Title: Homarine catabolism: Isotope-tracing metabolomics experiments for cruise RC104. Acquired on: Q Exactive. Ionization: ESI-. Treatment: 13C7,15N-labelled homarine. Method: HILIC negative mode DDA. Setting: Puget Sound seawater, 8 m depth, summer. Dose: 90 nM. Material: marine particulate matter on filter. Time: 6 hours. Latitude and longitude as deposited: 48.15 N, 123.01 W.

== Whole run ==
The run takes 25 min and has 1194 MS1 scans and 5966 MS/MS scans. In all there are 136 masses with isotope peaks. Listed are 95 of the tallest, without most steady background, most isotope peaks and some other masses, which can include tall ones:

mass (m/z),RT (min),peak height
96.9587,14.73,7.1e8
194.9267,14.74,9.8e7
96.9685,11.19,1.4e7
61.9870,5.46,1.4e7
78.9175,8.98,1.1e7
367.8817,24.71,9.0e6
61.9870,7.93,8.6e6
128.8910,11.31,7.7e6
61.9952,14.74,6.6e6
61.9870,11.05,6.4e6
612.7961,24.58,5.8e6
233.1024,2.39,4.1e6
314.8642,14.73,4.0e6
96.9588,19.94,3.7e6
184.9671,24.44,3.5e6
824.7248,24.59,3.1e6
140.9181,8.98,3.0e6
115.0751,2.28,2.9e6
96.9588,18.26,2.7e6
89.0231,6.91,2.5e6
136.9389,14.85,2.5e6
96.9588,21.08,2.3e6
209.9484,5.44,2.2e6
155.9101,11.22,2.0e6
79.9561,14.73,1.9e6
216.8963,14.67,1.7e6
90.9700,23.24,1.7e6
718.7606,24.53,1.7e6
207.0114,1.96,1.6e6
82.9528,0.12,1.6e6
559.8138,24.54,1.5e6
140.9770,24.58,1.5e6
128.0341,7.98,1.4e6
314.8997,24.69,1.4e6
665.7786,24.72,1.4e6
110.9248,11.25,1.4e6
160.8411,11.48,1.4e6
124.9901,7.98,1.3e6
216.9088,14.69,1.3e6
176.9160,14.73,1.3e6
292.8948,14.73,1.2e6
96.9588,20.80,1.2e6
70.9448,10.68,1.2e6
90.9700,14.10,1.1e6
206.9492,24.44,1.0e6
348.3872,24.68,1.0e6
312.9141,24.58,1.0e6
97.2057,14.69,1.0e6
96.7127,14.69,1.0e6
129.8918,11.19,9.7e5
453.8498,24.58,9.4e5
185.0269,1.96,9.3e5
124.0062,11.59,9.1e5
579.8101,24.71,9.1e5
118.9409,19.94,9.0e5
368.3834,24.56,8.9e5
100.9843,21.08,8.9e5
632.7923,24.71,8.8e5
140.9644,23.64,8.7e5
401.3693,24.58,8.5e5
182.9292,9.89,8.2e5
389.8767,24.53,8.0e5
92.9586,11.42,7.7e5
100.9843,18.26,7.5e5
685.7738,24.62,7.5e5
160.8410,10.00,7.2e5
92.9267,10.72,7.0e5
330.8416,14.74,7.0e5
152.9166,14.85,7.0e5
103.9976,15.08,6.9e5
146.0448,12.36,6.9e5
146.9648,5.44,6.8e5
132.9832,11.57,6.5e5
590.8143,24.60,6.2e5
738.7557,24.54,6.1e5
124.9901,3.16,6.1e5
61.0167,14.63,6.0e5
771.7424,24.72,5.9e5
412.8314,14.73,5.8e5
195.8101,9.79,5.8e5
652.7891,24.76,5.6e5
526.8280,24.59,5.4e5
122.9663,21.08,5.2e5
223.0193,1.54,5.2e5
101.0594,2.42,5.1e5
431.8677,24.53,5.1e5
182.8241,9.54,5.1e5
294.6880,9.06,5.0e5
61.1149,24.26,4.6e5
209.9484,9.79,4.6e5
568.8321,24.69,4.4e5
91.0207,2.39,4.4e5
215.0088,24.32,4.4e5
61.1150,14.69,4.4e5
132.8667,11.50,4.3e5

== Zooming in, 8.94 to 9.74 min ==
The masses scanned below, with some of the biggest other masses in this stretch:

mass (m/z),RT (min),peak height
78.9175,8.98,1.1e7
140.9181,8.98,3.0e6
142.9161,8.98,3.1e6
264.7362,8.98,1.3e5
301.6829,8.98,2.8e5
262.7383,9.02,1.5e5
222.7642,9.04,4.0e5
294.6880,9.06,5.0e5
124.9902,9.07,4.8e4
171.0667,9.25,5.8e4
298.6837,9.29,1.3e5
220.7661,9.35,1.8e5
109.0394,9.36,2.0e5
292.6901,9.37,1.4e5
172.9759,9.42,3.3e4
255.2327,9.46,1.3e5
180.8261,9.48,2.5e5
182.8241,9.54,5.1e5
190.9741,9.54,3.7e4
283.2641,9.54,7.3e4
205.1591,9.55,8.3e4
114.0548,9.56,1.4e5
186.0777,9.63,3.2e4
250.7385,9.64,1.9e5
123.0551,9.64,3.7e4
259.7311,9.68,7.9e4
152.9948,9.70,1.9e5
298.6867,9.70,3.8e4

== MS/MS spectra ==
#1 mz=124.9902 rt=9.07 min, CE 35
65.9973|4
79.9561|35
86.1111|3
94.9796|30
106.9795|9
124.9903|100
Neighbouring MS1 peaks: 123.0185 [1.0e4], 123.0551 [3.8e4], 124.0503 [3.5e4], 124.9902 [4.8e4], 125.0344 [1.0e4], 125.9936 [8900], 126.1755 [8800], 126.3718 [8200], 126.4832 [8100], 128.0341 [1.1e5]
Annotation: Likely inorganic or metal-containing ion.

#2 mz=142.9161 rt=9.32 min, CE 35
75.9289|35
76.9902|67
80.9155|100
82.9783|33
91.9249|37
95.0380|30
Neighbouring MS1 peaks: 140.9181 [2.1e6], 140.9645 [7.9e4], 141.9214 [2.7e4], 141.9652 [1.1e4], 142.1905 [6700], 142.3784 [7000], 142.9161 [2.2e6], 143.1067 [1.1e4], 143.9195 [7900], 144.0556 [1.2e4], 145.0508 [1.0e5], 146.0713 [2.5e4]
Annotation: Likely inorganic or metal-containing ion. This scan alone may not settle the call.

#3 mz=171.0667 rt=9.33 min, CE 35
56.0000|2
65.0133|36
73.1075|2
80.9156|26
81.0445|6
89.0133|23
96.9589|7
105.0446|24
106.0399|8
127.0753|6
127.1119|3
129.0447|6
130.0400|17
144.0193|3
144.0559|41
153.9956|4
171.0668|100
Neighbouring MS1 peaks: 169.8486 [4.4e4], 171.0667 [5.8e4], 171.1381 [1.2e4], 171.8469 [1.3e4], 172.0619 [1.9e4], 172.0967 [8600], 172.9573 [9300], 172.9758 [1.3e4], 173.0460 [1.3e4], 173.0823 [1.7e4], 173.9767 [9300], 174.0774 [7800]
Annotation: Tentative composition C9H7N4-. The call may need more than this one scan.

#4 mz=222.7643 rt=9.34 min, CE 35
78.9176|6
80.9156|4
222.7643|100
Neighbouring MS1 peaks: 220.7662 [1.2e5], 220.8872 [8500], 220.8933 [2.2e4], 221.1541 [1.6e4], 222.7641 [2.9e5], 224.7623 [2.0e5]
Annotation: Likely inorganic or metal-containing ion.

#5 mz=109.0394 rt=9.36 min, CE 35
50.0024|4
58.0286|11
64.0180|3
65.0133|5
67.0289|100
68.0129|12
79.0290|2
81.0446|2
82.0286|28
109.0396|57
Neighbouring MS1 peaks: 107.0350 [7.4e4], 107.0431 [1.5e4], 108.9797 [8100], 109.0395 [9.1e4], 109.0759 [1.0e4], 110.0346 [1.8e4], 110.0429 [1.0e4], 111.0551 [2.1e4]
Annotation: Losses from the precursor: HCN to 82.0286, C2H2O to 67.0289. Formula: undetermined. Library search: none.

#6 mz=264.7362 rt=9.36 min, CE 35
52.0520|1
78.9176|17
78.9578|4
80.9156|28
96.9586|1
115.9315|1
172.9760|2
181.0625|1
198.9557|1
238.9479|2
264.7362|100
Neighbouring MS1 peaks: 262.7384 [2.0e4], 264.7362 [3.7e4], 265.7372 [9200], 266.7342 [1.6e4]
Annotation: Likely inorganic or metal-containing ion.

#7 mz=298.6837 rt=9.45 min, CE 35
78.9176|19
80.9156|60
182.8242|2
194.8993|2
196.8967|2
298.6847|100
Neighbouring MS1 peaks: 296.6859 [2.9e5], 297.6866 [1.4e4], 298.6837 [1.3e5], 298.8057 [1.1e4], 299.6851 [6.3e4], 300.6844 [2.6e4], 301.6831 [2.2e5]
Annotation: Likely inorganic or metal-containing ion.

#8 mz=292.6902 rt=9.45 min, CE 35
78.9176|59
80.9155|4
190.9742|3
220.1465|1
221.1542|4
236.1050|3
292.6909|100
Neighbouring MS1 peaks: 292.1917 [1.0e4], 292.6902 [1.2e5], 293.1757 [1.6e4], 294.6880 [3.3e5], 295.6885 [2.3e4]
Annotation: Likely inorganic or metal-containing ion.

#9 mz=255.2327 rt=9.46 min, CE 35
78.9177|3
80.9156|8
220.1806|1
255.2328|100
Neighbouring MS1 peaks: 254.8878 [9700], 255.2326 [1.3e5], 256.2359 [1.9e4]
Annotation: The ion is C16H31O2-.

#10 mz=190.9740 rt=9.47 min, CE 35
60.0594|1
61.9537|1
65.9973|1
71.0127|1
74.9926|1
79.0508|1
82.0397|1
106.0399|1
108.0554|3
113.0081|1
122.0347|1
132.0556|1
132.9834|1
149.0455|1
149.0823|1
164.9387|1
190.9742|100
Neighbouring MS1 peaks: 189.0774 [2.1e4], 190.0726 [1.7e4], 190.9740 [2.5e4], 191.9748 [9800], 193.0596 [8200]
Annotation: Likely inorganic or metal-containing ion. This scan alone may not settle the call.

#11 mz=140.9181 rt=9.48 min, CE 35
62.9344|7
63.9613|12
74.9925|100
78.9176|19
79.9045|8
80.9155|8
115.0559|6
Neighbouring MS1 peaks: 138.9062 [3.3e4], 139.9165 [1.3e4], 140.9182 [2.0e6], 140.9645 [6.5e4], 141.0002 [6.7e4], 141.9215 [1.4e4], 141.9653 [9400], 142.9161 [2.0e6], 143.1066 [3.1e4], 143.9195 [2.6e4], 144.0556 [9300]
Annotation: Likely inorganic or metal-containing ion. This scan alone may not settle the call.

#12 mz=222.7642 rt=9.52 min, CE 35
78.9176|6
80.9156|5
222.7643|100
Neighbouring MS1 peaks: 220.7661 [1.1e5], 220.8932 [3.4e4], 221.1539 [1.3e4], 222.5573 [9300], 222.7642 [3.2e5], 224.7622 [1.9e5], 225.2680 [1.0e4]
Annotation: Likely inorganic or metal-containing ion.

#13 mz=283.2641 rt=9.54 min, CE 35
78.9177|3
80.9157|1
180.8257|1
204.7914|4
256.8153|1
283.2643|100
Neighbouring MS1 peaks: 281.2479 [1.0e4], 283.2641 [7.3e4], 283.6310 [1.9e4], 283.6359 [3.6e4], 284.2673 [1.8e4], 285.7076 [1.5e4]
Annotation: Tentative composition C18H35O2-. This scan alone may not settle the call.

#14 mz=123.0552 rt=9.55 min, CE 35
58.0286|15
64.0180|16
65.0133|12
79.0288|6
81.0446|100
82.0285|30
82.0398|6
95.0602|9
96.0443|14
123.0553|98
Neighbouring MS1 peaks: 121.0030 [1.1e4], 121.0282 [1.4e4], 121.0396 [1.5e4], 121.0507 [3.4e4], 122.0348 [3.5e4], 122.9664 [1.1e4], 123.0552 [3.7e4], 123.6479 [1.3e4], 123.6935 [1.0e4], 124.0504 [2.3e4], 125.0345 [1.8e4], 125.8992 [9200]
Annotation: Losses from the precursor: HCN to 96.0443, C2H2O to 81.0446. Formula: undetermined. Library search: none.

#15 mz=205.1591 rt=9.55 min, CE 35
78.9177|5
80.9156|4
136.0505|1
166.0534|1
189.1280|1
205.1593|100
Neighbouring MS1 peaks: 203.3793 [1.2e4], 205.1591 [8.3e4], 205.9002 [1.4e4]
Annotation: Tentative composition C14H21O-. This scan alone may not settle the call.

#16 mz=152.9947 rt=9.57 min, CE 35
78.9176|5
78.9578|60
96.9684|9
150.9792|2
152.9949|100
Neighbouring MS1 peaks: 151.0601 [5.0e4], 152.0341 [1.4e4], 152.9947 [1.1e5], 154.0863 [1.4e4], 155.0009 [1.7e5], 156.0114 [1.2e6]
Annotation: Likely inorganic or metal-containing ion.

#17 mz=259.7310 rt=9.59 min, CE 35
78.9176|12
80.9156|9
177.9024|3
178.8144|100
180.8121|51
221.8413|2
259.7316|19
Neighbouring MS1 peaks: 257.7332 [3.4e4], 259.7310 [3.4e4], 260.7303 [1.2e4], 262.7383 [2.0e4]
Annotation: Likely inorganic or metal-containing ion.

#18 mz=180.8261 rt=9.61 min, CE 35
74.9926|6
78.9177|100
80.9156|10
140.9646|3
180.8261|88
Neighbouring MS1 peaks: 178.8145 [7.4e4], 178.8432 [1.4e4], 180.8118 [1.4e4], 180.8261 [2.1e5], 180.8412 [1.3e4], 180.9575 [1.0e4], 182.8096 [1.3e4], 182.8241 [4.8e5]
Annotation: Likely inorganic or metal-containing ion.

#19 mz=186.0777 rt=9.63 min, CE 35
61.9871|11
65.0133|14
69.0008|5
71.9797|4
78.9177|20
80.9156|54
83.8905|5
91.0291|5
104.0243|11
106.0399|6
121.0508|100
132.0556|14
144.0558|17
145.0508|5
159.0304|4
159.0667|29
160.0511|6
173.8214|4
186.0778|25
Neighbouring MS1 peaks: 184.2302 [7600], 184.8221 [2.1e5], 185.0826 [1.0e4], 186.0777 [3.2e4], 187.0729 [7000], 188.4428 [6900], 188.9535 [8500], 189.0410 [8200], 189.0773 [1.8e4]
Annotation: The ion is C9H8N5-. This scan alone may not settle the call.

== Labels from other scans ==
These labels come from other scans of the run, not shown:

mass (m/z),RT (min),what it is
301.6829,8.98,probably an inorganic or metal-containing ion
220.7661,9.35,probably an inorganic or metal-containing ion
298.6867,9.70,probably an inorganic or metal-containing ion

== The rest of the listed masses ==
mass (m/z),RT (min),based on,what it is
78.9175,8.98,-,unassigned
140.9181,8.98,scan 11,probably an inorganic or metal-containing ion
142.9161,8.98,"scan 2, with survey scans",probably an isotope peak of 140.9181
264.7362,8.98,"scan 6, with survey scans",probably an isotope peak of 262.7383
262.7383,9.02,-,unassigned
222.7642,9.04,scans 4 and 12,probably an inorganic or metal-containing ion
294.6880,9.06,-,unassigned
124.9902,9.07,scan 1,probably an inorganic or metal-containing ion
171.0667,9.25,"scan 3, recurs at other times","tentatively C9H7N4- (perhaps background, or a peak's tail)"
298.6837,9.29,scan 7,probably an inorganic or metal-containing ion
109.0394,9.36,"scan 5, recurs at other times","unassigned (perhaps background, or a peak's tail)"
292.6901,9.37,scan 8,probably an inorganic or metal-containing ion
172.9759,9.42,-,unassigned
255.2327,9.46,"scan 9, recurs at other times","probably C16H31O2- (perhaps background, or a peak's tail)"
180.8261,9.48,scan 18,probably an inorganic or metal-containing ion
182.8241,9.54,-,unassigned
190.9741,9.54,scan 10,probably an inorganic or metal-containing ion
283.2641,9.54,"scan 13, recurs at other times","tentatively C18H35O2- (perhaps background, or a peak's tail)"
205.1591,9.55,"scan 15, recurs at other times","tentatively C14H21O- (perhaps background, or a peak's tail)"
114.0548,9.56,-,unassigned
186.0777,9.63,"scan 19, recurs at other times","probably C9H8N5- (perhaps background, or a peak's tail)"
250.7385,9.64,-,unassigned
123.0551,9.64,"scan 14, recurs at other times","unassigned (perhaps background, or a peak's tail)"
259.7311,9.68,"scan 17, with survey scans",probably an isotope peak of 257.7333
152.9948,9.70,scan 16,probably an inorganic or metal-containing ion